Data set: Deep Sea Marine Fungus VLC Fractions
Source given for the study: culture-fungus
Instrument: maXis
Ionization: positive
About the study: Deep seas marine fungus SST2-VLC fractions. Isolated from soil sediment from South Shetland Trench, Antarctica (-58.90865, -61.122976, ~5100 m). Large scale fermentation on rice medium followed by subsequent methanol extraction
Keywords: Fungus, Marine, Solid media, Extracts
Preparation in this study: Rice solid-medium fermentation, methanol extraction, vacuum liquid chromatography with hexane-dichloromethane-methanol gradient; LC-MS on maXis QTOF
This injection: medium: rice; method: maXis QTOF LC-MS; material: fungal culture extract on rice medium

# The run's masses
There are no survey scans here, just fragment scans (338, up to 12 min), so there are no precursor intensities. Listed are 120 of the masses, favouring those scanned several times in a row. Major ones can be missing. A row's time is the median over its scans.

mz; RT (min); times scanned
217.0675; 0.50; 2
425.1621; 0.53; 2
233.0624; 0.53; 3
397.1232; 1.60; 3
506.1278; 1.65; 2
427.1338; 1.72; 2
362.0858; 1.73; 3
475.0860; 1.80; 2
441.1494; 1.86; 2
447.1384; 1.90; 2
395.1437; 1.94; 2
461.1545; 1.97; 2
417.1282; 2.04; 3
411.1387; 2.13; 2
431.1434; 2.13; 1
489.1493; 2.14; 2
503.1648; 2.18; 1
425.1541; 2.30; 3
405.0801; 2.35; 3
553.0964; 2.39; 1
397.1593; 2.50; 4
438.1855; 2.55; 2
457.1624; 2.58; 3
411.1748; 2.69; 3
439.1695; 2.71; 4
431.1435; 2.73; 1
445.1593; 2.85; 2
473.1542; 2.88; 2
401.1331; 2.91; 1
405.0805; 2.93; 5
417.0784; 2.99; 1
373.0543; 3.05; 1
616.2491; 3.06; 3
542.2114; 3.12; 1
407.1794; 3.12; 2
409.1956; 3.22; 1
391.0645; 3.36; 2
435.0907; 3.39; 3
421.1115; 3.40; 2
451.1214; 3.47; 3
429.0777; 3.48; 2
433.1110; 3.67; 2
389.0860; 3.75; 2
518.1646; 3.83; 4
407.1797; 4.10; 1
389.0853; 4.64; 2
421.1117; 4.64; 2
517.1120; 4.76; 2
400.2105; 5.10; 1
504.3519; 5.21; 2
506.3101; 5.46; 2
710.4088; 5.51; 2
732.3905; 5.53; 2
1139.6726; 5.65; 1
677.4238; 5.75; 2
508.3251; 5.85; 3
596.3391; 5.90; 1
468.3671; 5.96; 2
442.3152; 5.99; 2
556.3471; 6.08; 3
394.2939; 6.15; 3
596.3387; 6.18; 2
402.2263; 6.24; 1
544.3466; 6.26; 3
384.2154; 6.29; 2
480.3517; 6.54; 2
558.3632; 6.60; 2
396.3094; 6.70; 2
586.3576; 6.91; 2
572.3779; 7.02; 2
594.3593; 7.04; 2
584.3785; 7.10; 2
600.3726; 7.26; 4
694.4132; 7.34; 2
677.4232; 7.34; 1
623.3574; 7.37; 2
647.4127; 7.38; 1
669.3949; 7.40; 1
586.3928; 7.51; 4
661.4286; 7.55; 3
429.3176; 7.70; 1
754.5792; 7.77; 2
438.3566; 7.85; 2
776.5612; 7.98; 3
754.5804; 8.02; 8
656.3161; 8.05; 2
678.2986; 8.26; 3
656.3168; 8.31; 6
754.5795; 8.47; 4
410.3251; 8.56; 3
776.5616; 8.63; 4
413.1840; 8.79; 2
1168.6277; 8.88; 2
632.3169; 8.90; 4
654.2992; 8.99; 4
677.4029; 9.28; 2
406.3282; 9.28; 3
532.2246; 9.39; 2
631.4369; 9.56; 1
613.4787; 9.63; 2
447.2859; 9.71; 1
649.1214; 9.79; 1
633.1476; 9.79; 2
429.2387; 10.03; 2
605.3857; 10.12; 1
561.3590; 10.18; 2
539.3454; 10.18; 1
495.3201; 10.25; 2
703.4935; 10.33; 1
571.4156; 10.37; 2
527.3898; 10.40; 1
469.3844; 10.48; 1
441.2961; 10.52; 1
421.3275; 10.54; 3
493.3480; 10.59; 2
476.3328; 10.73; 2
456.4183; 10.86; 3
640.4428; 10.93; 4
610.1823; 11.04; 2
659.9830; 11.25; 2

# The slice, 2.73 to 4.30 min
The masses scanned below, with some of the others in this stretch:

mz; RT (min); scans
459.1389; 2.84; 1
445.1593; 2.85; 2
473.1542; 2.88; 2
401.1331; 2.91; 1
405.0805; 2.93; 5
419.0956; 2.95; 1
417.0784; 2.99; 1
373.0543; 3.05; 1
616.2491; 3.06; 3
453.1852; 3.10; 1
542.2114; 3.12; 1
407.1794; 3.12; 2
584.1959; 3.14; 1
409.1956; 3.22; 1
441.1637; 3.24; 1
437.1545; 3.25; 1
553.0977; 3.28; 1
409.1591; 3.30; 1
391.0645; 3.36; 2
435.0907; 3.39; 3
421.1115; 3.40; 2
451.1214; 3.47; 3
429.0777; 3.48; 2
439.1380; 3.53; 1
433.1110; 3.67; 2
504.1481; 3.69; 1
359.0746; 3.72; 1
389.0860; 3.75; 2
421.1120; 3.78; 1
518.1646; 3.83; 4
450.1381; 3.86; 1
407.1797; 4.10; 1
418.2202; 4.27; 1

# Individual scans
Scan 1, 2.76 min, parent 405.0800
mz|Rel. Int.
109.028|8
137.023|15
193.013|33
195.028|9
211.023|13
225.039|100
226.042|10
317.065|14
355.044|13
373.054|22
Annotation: Likely formula C19H16O10 ([M+H]+, ion C19H17O10+). Confidence 0.93.
Peak formulas, by exact mass:
- 109.028: C6H5O2+
- 137.023: C7H5O3+
- 193.013: C9H5O5+
- 195.028: C9H7O5+
- 211.023: C9H7O6+ loss of C10H10O4
- 225.039: C10H9O6+ loss of C9H8O4
- 317.065: C16H13O7+ loss of C3H4O3
- 355.044: C18H11O8+
- 373.054: C18H13O9+ loss of CH4O

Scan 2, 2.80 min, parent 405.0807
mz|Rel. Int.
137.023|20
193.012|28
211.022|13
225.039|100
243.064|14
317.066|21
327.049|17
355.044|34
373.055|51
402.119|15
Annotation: Likely formula C19H16O10 ([M+H]+, ion C19H17O10+). Confidence 0.92.
Peak formulas, by exact mass:
- 137.023: C7H5O3+
- 193.012: C9H5O5+
- 211.022: C9H7O6+ loss of C10H10O4
- 225.039: C10H9O6+ loss of C9H8O4
- 243.064: C14H11O4+ loss of C5H6O6
- 327.049: C17H11O7+ loss of C2H6O3
- 355.044: C18H11O8+
- 373.055: C18H13O9+ loss of CH4O

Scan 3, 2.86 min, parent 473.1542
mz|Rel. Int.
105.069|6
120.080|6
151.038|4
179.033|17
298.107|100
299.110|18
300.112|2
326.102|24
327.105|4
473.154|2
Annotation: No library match. Formula: undetermined. Fragments with one fitting formula: 120.080 C8H10N+, 105.069 C8H9+.

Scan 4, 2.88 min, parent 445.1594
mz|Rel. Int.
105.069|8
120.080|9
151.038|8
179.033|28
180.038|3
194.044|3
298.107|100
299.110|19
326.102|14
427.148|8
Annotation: Likely formula C22H24N2O8 ([M+H]+, ion C22H25N2O8+). Confidence 0.97. Likely class: Carboxylic acids and derivatives.
Peak formulas, by exact mass:
- 105.069: C8H9+
- 120.080: C8H10N+
- 151.038: C8H7O3+
- 179.033: C9H7O4+
- 298.107: C17H16NO4+ loss of C5H9NO4
- 326.102: C18H16NO5+ loss of C4H9NO3
- 427.148: C22H23N2O7+ loss of H2O

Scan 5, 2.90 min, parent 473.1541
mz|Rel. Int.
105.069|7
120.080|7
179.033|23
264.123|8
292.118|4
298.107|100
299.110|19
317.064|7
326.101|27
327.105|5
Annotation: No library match. Formula: undetermined. Fragments with one fitting formula: 120.080 C8H10N+, 105.069 C8H9+.

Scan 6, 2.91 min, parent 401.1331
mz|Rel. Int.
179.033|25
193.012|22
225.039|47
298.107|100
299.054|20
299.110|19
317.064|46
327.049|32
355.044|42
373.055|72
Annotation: Ion formula probably C20H21N2O7+. Confidence 0.57.
Peak formulas, by exact mass:
- 179.033: C9H7O4+
- 193.012: C9H5O5+
- 225.039: C10H9O6+ loss of C10H12N2O
- 298.107: C17H16NO4+ loss of C3H5NO3
- 299.054: C16H11O6+ loss of C4H10N2O
- 317.064: C16H13O7+ loss of C4H8N2
- 327.049: C17H11O7+ loss of C3H10N2

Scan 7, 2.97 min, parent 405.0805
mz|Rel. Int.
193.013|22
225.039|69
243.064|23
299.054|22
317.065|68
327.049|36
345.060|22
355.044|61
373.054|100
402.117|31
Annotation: Likely formula C19H16O10 ([M+H]+, ion C19H17O10+). Confidence 0.87.
Peak formulas, by exact mass:
- 193.013: C9H5O5+
- 225.039: C10H9O6+ loss of C9H8O4
- 243.064: C14H11O4+ loss of C5H6O6
- 299.054: C16H11O6+ loss of C3H6O4
- 317.065: C16H13O7+ loss of C3H4O3
- 327.049: C17H11O7+ loss of C2H6O3
- 345.060: C17H13O8+ loss of C2H4O2
- 355.044: C18H11O8+
- 373.054: C18H13O9+ loss of CH4O

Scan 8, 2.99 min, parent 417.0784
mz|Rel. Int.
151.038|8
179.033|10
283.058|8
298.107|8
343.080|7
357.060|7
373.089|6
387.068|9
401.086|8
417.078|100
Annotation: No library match. Formula: undetermined. Mass differences fit CH2O to 387.068, CO2 to 373.089.

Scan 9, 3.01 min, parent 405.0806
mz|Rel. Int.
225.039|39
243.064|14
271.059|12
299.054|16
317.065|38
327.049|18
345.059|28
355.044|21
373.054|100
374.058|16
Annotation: The ion is C19H17O10+. Confidence 0.97.
Peak formulas, by exact mass:
- 225.039: C10H9O6+ loss of C9H8O4
- 243.064: C14H11O4+ loss of C5H6O6
- 271.059: C15H11O5+ loss of C4H6O5
- 299.054: C16H11O6+ loss of C3H6O4
- 317.065: C16H13O7+ loss of C3H4O3
- 327.049: C17H11O7+ loss of C2H6O3
- 345.059: C17H13O8+ loss of C2H4O2
- 355.044: C18H11O8+
- 373.054: C18H13O9+ loss of CH4O

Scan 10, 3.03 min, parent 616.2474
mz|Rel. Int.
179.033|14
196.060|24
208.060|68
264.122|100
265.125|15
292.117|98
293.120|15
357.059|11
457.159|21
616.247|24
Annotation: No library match. Ranked ion formulas (unconfirmed): C30H38N3O11+ 0.24.

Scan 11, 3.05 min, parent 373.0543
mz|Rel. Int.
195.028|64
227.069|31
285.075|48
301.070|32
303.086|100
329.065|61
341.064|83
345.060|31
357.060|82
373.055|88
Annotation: Likely formula C18H12O9 ([M+H]+, ion C18H13O9+). Confidence 0.82.
Peak formulas, by exact mass:
- 195.028: C9H7O5+ loss of C9H6O4
- 227.069: C14H11O3+ loss of C4H2O6
- 285.075: C16H13O5+ loss of C2O4
- 301.070: C16H13O6+ loss of C2O3
- 329.065: C17H13O7+ loss of CO2
- 345.060: C17H13O8+ loss of CO
- 373.055: C18H13O9+ (precursor)

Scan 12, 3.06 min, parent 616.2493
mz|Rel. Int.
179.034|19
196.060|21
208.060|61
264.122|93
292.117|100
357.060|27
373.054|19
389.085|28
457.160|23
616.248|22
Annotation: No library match. Ranked ion formulas (unconfirmed): C33H39NNaO9+ 0.14.

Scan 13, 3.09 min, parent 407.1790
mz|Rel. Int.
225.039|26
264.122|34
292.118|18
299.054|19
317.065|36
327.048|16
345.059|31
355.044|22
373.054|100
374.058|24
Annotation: Reads as metal adduct ion. Confidence 0.62.

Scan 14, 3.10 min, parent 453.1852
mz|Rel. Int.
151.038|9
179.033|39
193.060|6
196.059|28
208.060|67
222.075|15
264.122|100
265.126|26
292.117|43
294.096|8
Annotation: Likely formula C21H28N2O9 ([M+H]+, ion C21H29N2O9+). Confidence 0.81. Likely class: Carboxylic acids and derivatives.
Peak formulas, by exact mass:
- 151.038: C8H7O3+
- 179.033: C9H7O4+
- 193.060: C9H9N2O3+
- 196.059: C9H10NO4+
- 208.060: C10H10NO4+
- 222.075: C11H12NO4+
- 264.122: C14H18NO4+ loss of C7H11NO5
- 292.117: C15H18NO5+ loss of C6H11NO4
- 294.096: C14H16NO6+ loss of C7H13NO3

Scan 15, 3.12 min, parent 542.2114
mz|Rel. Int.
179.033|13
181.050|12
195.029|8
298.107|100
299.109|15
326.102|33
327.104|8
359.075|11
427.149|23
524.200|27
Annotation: Ion formula probably C27H32N3O9+. Confidence 0.57.
Peak formulas, by exact mass:
- 179.033: C9H7O4+
- 181.050: C9H9O4+
- 195.029: C9H7O5+
- 298.107: C17H16NO4+
- 326.102: C18H16NO5+
- 359.075: C18H15O8+ loss of C9H17N3O
- 427.149: C22H23N2O7+ loss of C5H9NO2
- 524.200: C27H30N3O8+ loss of H2O

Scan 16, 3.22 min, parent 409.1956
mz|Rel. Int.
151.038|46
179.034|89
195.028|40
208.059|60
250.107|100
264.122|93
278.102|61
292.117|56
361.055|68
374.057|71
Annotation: Likely formula C20H28N2O7 ([M+H]+, ion C20H29N2O7+). Confidence 0.72.
Peak formulas, by exact mass:
- 151.038: C8H7O3+
- 179.034: C9H7O4+
- 195.028: C9H7O5+
- 208.059: C10H10NO4+
- 250.107: C13H16NO4+ loss of C7H13NO3
- 264.122: C14H18NO4+ loss of C6H11NO3
- 278.102: C14H16NO5+ loss of C6H13NO2
- 292.117: C15H18NO5+ loss of C5H11NO2

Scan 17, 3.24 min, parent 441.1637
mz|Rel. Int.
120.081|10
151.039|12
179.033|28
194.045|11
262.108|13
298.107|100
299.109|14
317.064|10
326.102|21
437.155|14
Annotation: Likely formula C23H24N2O7 ([M+H]+, ion C23H25N2O7+). Confidence 0.85. Likely class: Carboxylic acids and derivatives.
Peak formulas, by exact mass:
- 120.081: C8H10N+
- 151.039: C8H7O3+
- 179.033: C9H7O4+
- 194.045: C9H8NO4+
- 298.107: C17H16NO4+ loss of C6H9NO3
- 317.064: C16H13O7+ loss of C7H12N2
- 326.102: C18H16NO5+ loss of C5H9NO2
Chance of each structure for C23H24N2O7 [M+H]+:
- 0.11 Cc1c(O)c(O)c(O)c2c1C(=O)N(C(Cc1ccccc1)C(=O)N1CCCC1C(=O)O)C2 (in silico)
- 0.89 something else

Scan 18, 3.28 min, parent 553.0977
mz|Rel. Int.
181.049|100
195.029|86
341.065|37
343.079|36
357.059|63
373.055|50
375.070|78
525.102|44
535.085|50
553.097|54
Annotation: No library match. Formula: undetermined. Mass differences fit CO to 525.102.

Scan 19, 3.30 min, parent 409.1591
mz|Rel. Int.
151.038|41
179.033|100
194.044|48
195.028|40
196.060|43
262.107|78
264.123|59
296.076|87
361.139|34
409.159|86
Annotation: Likely formula C19H24N2O8 ([M+H]+, ion C19H25N2O8+). Confidence 0.76.
Peak formulas, by exact mass:
- 151.038: C8H7O3+
- 179.033: C9H7O4+
- 194.044: C9H8NO4+
- 195.028: C9H7O5+
- 196.060: C9H10NO4+
- 262.107: C14H16NO4+ loss of C5H9NO4
- 264.123: C14H18NO4+ loss of C5H7NO4
- 296.076: C13H14NO7+ loss of C6H11NO
- 361.139: C18H21N2O6+ loss of CH4O2
- 409.159: C19H25N2O8+ (precursor)

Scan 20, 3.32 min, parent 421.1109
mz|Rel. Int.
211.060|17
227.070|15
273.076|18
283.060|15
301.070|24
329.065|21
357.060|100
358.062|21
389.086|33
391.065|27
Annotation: Likely formula C20H20O10 ([M+H]+, ion C20H21O10+). Confidence 0.97.
Peak formulas, by exact mass:
- 211.060: C10H11O5+
- 227.070: C14H11O3+ loss of C6H10O7
- 273.076: C15H13O5+ loss of C5H8O5
- 301.070: C16H13O6+ loss of C4H8O4
- 329.065: C17H13O7+ loss of C3H8O3
- 357.060: C18H13O8+
- 389.086: C19H17O9+ loss of CH4O
- 391.065: C18H15O10+ loss of C2H6

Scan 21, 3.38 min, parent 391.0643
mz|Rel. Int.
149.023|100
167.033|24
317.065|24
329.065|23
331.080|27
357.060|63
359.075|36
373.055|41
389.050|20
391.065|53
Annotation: The ion is C18H15O10+. Confidence 0.98.
Peak formulas, by exact mass:
- 149.023: C8H5O3+
- 167.033: C8H7O4+
- 317.065: C16H13O7+ loss of C2H2O3
- 329.065: C17H13O7+ loss of CH2O3
- 373.055: C18H13O9+ loss of H2O
- 391.065: C18H15O10+ (precursor)

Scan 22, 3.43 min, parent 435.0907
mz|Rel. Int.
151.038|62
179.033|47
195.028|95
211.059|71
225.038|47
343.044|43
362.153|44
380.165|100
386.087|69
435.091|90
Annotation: Likely formula C20H18O11 ([M+H]+, ion C20H19O11+). Confidence 0.83.
Peak formulas, by exact mass:
- 151.038: C8H7O3+
- 179.033: C9H7O4+
- 195.028: C9H7O5+
- 211.059: C10H11O5+
- 225.038: C10H9O6+
- 343.044: C17H11O8+ loss of C3H8O3
- 435.091: C20H19O11+ (precursor)

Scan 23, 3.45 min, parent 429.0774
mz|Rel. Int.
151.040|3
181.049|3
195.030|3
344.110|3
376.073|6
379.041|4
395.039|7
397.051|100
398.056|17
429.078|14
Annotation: Likely formula C19H18O10 ([M+Na]+, ion C19H18NaO10+). Confidence 0.89.
Peak formulas, by exact mass:
- 397.051: C18H14NaO9+ loss of CH4O
- 429.078: C19H18NaO10+ (precursor)
Chance of each structure for C19H18O10 [M+Na]+:
- 0.10 Aspermicrone A, COC1OC2(OCc3c(C)c(O)c(O)c(O)c32)C(=O)c2c(O)c(O)c(O)c(C)c21
- 0.90 something else

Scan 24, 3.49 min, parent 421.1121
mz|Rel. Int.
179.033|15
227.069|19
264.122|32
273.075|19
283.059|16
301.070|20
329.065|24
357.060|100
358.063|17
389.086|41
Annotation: Likely formula C20H20O10 ([M+H]+, ion C20H21O10+). Confidence 0.96.
Peak formulas, by exact mass:
- 179.033: C9H7O4+
- 227.069: C14H11O3+ loss of C6H10O7
- 273.075: C15H13O5+ loss of C5H8O5
- 283.059: C16H11O5+ loss of C4H10O5
- 301.070: C16H13O6+ loss of C4H8O4
- 329.065: C17H13O7+ loss of C3H8O3
- 357.060: C18H13O8+
- 389.086: C19H17O9+ loss of CH4O

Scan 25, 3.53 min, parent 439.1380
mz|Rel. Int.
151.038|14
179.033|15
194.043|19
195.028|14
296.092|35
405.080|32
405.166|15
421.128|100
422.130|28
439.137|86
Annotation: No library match. Formula: undetermined. Mass differences fit H2O to 421.128.

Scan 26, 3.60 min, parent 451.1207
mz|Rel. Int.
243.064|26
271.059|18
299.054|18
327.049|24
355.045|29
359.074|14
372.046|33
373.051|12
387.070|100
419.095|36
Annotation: Likely formula C21H22O11 ([M+H]+, ion C21H23O11+). Confidence 0.88.
Peak formulas, by exact mass:
- 243.064: C14H11O4+
- 271.059: C15H11O5+ loss of C6H12O6
- 299.054: C16H11O6+ loss of C5H12O5
- 355.045: C18H11O8+
- 372.046: C18H12O9+•
- 387.070: C19H15O9+
- 419.095: C20H19O10+ loss of CH4O

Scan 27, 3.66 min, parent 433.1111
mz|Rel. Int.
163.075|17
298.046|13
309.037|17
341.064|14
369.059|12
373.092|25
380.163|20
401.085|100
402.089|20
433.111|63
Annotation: The ion is C21H21O10+. Confidence 1.00.
Peak formulas, by exact mass:
- 163.075: C10H11O2+
- 298.046: C16H10O6+•
- 341.064: C18H13O7+ loss of C3H8O3
- 369.059: C19H13O8+
- 373.092: C19H17O8+ loss of C2H4O2
- 401.085: C20H17O9+ loss of CH4O
- 433.111: C21H21O10+ (precursor)

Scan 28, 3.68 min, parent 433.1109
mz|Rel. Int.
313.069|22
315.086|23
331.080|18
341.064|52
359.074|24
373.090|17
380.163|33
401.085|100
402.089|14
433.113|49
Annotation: The ion is C21H21O10+. Confidence 1.00.
Peak formulas, by exact mass:
- 313.069: C17H13O6+ loss of C4H8O4
- 315.086: C17H15O6+ loss of C4H6O4
- 331.080: C17H15O7+ loss of C4H6O3
- 341.064: C18H13O7+ loss of C3H8O3
- 359.074: C18H15O8+ loss of C3H6O2
- 373.090: C19H17O8+ loss of C2H4O2
- 401.085: C20H17O9+ loss of CH4O
- 433.113: C21H21O10+ (precursor)

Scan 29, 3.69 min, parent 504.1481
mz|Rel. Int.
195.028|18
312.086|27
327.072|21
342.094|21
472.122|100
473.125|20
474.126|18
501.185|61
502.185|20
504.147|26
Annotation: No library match. Formula: undetermined. Mass differences fit CH4O to 472.122.

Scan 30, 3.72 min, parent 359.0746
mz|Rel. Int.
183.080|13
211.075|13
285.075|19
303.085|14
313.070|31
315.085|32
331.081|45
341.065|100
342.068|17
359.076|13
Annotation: The ion is C18H15O8+. Confidence 1.00. Likely class: 2-arylbenzofuran flavonoids.
Peak formulas, by exact mass:
- 183.080: C13H11O+ loss of C5H4O7
- 211.075: C14H11O2+ loss of C4H4O6
- 285.075: C16H13O5+ loss of C2H2O3
- 303.085: C16H15O6+ loss of C2O2
- 313.070: C17H13O6+ loss of CH2O2
- 315.085: C17H15O6+ loss of CO2
- 331.081: C17H15O7+ loss of CO
- 341.065: C18H13O7+ loss of H2O
- 359.076: C18H15O8+ (precursor)

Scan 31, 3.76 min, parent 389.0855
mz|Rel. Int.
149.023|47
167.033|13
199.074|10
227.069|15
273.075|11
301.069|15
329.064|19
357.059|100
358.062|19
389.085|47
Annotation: The ion is C19H17O9+. Confidence 0.99.
Peak formulas, by exact mass:
- 149.023: C8H5O3+
- 167.033: C8H7O4+
- 199.074: C13H11O2+ loss of C6H6O7
- 227.069: C14H11O3+ loss of C5H6O6
- 273.075: C15H13O5+ loss of C4H4O4
- 301.069: C16H13O6+ loss of C3H4O3
- 329.064: C17H13O7+ loss of C2H4O2
- 357.059: C18H13O8+ loss of CH4O
- 389.085: C19H17O9+ (precursor)

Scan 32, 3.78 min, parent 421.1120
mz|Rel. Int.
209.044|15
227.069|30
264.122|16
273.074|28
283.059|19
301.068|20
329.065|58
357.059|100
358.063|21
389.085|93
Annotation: Likely formula C20H20O10 ([M+H]+, ion C20H21O10+). Confidence 0.94.
Peak formulas, by exact mass:
- 209.044: C10H9O5+
- 227.069: C14H11O3+ loss of C6H10O7
- 273.074: C15H13O5+ loss of C5H8O5
- 283.059: C16H11O5+ loss of C4H10O5
- 329.065: C17H13O7+ loss of C3H8O3
- 357.059: C18H13O8+
- 389.085: C19H17O9+ loss of CH4O

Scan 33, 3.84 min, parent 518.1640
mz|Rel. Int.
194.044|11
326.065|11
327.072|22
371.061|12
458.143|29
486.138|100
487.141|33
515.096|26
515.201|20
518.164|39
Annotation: Ion formula probably C25H28NO11+. Another ion of the same compound would help confirm this. Confidence 0.50.
Peak formulas, by exact mass:
- 194.044: C9H8NO4+
- 326.065: C17H12NO6+ loss of C8H16O5
- 327.072: C17H13NO6+•
- 371.061: C18H13NO8+•
- 458.143: C23H24NO9+ loss of C2H4O2
- 486.138: C24H24NO10+ loss of CH4O
- 518.164: C25H28NO11+ (precursor)

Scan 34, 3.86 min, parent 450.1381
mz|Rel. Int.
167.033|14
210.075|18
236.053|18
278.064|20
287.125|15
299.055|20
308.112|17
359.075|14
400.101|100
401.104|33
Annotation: The ion is C21H24NO10+. Confidence 0.93.
Peak formulas, by exact mass:
- 167.033: C8H7O4+
- 210.075: C10H12NO4+
- 278.064: C13H12NO6+ loss of C8H12O4
- 308.112: C15H18NO6+ loss of C6H6O4
- 359.075: C18H15O8+ loss of C3H9NO2
- 400.101: C20H18NO8+

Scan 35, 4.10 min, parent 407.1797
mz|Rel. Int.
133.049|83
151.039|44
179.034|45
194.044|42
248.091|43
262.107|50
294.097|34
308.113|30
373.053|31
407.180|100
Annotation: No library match. Ranked ion formulas (unconfirmed): C20H27N2O7+ 0.35. Fragments with one fitting formula: 133.049 C5H9O4+.

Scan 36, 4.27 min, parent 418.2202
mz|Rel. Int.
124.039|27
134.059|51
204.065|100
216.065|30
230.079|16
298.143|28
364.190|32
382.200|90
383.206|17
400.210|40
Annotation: The ion is C23H32NO6+. Confidence 1.00.
Peak formulas, by exact mass:
- 124.039: C6H6NO2+
- 134.059: C8H8NO+
- 204.065: C11H10NO3+
- 216.065: C12H10NO3+
- 298.143: C18H20NO3+ loss of C5H12O3
- 364.190: C23H26NO3+ loss of 3 H2O
- 382.200: C23H28NO4+ loss of 2 H2O
- 400.210: C23H30NO5+ loss of H2O

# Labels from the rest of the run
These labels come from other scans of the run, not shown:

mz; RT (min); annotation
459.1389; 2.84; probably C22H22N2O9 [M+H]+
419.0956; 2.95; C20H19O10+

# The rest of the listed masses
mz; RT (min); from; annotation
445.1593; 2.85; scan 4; probably C22H24N2O8 [M+H]+
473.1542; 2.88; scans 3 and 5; unassigned
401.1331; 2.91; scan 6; tentatively C20H21N2O7+
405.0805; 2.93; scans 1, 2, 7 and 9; probably C19H16O10 [M+H]+
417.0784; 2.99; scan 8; unassigned
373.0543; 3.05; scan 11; probably C18H12O9 [M+H]+
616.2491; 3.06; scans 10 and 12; unassigned
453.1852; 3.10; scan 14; probably C21H28N2O9 [M+H]+
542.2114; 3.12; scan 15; tentatively C27H32N3O9+
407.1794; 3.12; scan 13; probably a metal adduct ion
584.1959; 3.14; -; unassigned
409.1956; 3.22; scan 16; probably C20H28N2O7 [M+H]+
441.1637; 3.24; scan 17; probably C23H24N2O7 [M+H]+
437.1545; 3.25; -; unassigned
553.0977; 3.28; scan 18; unassigned
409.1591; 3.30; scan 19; probably C19H24N2O8 [M+H]+
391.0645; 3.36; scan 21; C18H15O10+
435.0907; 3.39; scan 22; probably C20H18O11 [M+H]+
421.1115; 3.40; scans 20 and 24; probably C20H20O10 [M+H]+
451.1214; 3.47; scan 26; probably C21H22O11 [M+H]+
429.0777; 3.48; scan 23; probably C19H18O10 [M+Na]+
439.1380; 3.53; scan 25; unassigned
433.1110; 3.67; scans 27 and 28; C21H21O10+
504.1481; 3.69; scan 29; unassigned
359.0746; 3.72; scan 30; C18H15O8+
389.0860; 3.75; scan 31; C19H17O9+
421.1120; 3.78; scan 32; probably C20H20O10 [M+H]+
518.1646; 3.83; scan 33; tentatively C25H28NO11+
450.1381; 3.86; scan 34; C21H24NO10+
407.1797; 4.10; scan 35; unassigned
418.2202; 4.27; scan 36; C23H32NO6+